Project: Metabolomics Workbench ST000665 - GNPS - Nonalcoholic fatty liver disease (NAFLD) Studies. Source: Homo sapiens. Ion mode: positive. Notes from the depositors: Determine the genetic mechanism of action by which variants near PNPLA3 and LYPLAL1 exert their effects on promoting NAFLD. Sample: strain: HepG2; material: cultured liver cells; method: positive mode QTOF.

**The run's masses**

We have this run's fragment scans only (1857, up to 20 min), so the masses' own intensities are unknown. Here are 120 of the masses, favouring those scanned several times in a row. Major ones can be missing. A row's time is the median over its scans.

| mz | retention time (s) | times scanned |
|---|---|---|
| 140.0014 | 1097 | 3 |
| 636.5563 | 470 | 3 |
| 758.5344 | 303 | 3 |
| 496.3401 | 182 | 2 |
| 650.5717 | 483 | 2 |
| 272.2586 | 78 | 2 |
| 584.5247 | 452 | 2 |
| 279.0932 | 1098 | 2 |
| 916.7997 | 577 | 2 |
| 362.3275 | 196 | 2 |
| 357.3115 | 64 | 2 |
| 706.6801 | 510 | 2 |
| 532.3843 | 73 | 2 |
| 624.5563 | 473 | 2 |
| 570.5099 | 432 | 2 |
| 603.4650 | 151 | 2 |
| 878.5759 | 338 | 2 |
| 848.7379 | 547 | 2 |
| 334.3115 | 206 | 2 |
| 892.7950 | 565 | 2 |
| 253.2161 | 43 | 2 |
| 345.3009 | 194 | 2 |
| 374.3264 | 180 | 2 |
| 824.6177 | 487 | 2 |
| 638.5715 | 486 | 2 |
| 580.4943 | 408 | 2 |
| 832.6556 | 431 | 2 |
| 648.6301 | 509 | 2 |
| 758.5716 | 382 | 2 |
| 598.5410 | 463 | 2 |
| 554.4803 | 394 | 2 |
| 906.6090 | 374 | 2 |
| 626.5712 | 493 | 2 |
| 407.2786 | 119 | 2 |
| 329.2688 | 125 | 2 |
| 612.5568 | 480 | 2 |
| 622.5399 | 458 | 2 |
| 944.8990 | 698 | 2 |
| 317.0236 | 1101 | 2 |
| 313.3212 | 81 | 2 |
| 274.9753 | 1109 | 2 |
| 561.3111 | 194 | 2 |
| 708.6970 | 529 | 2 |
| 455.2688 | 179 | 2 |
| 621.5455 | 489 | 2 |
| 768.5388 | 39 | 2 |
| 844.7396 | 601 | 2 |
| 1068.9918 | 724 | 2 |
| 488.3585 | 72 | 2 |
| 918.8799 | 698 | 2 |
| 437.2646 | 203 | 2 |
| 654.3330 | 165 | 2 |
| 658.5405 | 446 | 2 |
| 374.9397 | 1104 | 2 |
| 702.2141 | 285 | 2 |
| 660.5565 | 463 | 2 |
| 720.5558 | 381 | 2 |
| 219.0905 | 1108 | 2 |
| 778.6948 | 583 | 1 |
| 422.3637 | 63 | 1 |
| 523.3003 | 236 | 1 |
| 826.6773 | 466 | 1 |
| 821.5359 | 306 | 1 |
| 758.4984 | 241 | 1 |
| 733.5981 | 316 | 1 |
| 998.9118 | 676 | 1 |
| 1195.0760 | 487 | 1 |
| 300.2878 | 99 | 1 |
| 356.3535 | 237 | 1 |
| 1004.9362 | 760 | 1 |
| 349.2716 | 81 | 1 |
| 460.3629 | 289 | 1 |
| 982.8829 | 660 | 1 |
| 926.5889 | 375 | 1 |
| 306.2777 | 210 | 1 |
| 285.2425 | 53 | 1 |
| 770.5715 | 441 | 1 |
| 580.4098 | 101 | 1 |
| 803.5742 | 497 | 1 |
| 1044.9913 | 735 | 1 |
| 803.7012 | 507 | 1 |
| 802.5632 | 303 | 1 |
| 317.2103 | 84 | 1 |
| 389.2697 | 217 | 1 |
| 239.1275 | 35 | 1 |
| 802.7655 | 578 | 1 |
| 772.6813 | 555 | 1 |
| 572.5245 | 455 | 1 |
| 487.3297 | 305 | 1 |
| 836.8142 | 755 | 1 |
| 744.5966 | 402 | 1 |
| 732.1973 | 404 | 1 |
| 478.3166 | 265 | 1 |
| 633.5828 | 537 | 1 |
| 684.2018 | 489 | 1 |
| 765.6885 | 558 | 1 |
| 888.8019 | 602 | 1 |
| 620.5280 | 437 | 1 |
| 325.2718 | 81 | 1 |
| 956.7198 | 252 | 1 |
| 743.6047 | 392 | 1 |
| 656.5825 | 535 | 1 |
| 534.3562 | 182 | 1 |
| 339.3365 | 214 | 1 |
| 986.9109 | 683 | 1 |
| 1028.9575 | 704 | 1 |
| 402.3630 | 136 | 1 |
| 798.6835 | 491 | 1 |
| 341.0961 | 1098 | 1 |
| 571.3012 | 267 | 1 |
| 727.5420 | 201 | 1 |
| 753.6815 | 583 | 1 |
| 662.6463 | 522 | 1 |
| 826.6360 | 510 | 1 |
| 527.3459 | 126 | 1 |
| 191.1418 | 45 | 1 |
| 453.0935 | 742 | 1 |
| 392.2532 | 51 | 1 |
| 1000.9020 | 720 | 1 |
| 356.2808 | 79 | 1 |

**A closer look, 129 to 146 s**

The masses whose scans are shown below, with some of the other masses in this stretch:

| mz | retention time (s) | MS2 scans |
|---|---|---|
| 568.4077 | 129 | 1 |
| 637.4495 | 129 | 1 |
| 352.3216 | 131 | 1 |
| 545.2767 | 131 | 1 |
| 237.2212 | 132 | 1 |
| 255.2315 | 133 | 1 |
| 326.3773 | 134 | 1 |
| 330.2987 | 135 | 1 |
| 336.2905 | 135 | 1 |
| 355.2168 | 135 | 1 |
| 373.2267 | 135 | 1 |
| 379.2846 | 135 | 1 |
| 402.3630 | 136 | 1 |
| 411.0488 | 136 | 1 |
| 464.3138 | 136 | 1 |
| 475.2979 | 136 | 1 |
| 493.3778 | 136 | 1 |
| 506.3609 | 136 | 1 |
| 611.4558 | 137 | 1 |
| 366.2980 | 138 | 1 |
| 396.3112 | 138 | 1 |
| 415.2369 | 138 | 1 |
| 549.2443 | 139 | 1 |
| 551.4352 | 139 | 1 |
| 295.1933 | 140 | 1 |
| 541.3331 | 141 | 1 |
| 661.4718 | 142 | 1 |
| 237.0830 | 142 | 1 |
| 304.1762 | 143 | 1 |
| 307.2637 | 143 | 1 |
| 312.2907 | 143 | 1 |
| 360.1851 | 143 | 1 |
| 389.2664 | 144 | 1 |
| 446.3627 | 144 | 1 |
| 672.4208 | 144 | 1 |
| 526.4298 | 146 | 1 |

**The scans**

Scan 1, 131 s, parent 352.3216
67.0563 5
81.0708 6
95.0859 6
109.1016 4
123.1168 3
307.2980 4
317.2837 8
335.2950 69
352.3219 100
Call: Composition C22H42NO2+; not identified further. Confidence 0.99.
Peak formulas, by exact mass:
  352.3219 C22H42NO2+ precursor
  335.2950 C22H39O2+
  317.2837 C22H37O+
  307.2980 C21H39O+
  123.1168 C9H15+
  109.1016 C8H13+
  95.0859 C7H11+
  81.0708 C6H9+

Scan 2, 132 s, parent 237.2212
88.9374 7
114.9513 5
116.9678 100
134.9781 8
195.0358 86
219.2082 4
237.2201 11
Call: Best ion formula, uncertain: C16H29O+. Another ion of the same compound would help confirm this. Some main peaks are unassigned, so the spectrum may be mixed.

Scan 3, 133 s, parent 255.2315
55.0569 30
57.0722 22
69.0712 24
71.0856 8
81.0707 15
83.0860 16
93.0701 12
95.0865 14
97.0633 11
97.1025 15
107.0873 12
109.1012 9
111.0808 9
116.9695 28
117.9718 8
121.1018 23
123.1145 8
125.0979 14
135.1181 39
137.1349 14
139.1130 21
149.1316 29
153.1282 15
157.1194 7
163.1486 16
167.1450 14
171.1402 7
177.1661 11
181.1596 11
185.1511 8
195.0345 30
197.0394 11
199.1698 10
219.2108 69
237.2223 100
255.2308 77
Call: Composition C16H31O2+; not identified further. Confidence 1.00.
Peak formulas, by exact mass:
  255.2308 C16H31O2+ precursor
  237.2223 C16H29O+
  219.2108 C16H27+
  199.1698 C12H23O2+
  181.1596 C12H21O+
  153.1282 C10H17O+
  139.1130 C9H15O+
  135.1181 C10H15+
  121.1018 C9H13+
  111.0808 C7H11O+
  109.1012 C8H13+
  97.1025 C7H13+
  95.0865 C7H11+
  93.0701 C7H9+
  83.0860 C6H11+
  81.0707 C6H9+
  71.0856 C5H11+
  69.0712 C5H9+

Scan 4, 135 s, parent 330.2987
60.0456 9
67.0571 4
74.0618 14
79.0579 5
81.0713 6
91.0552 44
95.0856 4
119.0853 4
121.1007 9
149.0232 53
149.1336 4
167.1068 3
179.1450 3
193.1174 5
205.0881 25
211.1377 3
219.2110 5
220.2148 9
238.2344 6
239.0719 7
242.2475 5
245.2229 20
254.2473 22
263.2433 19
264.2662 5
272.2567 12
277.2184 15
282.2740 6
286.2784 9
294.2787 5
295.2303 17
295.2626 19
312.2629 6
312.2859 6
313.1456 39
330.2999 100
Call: Best ion formula, uncertain: C19H40NO3+. A better scan would help confirm this.

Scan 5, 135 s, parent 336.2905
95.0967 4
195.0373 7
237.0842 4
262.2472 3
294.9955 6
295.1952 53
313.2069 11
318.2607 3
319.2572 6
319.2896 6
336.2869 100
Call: Best ion formula, uncertain: C19H39NNaO2+. Another ion of the same compound would help confirm this.

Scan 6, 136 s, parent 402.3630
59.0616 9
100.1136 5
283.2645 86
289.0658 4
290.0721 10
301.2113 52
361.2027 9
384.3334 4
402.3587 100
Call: Fragments with one fitting formula: 100.1136 C6H14N+, 59.0616 C2H7N2+.

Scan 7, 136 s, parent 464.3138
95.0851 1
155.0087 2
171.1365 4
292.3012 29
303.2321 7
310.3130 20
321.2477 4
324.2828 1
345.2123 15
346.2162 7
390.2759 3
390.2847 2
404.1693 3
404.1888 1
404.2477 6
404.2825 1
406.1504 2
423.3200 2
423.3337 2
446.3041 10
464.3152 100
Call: A weak lead: LPE O-18:2, C23H46NO6P, [M+H]+. Confidence 0.58.
Peak formulas, by exact mass:
  464.3152 C23H47NO6P+ precursor
  446.3041 C23H45NO5P+
  390.2759 C20H41NO4P+
  310.3130 C20H40NO+
  303.2321 C20H31O2+
  292.3012 C20H38N+
  95.0851 C7H11+

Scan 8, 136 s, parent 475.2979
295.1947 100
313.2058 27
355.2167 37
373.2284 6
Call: Candidate ion formulas, none certain: C30H39N2O3+ 0.10.

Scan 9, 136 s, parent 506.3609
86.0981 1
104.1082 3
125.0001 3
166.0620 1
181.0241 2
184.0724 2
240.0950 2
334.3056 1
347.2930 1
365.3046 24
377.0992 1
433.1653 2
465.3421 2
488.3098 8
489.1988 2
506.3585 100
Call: Ion C26H53NO6P+, likely [M+H]+ of C26H52NO6P; structure open. Confidence 0.90. Class: Glycerophospholipids.
Peak formulas, by exact mass:
  506.3585 C26H53NO6P+ precursor
  365.3046 C23H41O3+
  347.2930 C23H39O2+
  184.0724 C5H15NO4P+
  166.0620 C5H13NO3P+
  125.0001 C2H6O4P+
  104.1082 C5H14NO+

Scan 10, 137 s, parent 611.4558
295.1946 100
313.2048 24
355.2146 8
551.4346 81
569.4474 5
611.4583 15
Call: Neutral losses: C2H4O2 to 551.4346. Candidate ion formulas, none certain: C32H69O6P2+ 0.15.

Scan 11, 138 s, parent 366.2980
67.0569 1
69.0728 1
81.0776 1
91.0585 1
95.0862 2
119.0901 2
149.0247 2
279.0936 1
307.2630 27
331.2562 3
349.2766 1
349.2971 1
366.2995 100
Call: Fragments with one fitting formula: 95.0862 C7H11+. Candidate ion formulas, none certain: C22H40NO3+ 0.26.

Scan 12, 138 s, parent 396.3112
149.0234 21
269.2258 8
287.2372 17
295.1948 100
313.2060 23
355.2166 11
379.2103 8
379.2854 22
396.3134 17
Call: Best ion formula, uncertain: C23H42NO4+. Some main peaks are unassigned, so the spectrum may be mixed.

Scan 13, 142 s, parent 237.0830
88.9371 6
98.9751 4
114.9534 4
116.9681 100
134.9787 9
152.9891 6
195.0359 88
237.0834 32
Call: Reads as inorganic or metal-containing ion. Confidence 0.93.

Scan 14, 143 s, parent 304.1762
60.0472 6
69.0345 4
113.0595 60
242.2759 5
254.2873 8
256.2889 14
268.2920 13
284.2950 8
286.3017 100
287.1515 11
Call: Composition C14H26NO6+; not identified further. A better scan would help confirm this.

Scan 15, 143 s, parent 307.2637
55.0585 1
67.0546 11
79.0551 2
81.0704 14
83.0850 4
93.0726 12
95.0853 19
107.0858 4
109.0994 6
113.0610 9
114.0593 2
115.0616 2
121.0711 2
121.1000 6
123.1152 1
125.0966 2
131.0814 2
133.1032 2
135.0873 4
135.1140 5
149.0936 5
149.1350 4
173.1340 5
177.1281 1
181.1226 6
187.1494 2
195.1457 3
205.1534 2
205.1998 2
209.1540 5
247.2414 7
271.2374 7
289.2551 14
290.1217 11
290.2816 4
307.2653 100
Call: Composition C20H35O2+; not identified further. Confidence 1.00.
Peak formulas, by exact mass:
  307.2653 C20H35O2+ precursor
  289.2551 C20H33O+
  247.2414 C18H31+
  209.1540 C13H21O2+
  181.1226 C11H17O2+
  177.1281 C12H17O+
  125.0966 C8H13O+
  113.0610 C6H9O2+
  107.0858 C8H11+
  95.0853 C7H11+
  83.0850 C6H11+
  81.0704 C6H9+
  79.0551 C6H7+
  67.0546 C5H7+

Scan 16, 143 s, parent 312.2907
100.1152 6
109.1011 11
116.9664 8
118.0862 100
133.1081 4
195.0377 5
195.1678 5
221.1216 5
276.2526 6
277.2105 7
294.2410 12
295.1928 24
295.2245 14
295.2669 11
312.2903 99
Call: Ion C19H38NO2+, likely [M+H]+ of C19H37NO2; structure open. Confidence 0.74.
Peak formulas, by exact mass:
  312.2903 C19H38NO2+ precursor
  118.0862 C5H12NO2+
  109.1011 C8H13+

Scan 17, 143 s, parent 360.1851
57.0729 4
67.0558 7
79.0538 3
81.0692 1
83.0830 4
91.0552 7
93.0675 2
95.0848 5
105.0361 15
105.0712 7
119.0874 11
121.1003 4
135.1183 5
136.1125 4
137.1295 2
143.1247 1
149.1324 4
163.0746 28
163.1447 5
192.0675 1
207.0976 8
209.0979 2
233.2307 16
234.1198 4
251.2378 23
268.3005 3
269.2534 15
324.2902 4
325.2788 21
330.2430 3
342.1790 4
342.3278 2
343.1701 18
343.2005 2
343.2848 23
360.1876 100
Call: Fragments with one fitting formula: 136.1125 C9H14N+, 135.1183 C10H15+, 105.0712 C8H9+, 91.0552 C7H7+. Often a marker: 91.0552 (benzyl or tropylium); isomers are possible.

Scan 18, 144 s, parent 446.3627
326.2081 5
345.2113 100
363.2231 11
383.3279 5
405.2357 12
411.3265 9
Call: Best ion formula, uncertain: C28H48NO3+. Some main peaks are unassigned, so the spectrum may be mixed.

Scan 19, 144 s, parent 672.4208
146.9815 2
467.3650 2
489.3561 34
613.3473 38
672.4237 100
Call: Best ion formula, uncertain: C33H64NNaO9P+. Confidence 0.65.
Peak formulas, by exact mass:
  672.4237 C33H64NNaO9P+ precursor
  613.3473 C30H55NaO9P+
  146.9815 C2H5NaO4P+

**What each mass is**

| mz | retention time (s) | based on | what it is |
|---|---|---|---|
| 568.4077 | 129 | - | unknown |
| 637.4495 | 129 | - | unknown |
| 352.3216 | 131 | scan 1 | C22H42NO2+ |
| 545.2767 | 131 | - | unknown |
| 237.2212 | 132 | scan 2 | tentatively C16H29O+ (the spectrum may be mixed) |
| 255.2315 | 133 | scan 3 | C16H31O2+ |
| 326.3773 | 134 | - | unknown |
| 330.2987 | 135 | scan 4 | tentatively C19H40NO3+ |
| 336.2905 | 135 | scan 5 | tentatively C19H39NNaO2+ |
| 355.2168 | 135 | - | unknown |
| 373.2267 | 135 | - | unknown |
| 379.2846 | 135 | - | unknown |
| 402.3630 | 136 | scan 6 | unknown |
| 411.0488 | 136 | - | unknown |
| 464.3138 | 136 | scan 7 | tentatively LPE O-18:2, C23H46NO6P [M+H]+ |
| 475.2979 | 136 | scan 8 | unknown |
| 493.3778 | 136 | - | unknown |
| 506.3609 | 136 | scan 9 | probably C26H52NO6P [M+H]+ |
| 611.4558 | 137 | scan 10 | unknown |
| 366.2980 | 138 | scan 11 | unknown |
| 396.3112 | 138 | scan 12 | tentatively C23H42NO4+ (the spectrum may be mixed) |
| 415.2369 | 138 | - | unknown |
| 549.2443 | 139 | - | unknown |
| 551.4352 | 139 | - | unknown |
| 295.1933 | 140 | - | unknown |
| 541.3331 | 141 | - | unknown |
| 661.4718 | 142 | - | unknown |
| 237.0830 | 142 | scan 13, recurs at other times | probably an inorganic or metal-containing ion (perhaps background, or a peak's tail) |
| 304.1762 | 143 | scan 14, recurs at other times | probably C14H26NO6+ (perhaps background, or a peak's tail) |
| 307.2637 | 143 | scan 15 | C20H35O2+ |
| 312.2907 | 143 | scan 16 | probably C19H37NO2 [M+H]+ |
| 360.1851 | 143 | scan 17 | unknown |
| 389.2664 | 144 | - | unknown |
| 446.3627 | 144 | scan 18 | tentatively C28H48NO3+ (the spectrum may be mixed) |
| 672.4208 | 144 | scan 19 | tentatively C33H64NNaO9P+ |
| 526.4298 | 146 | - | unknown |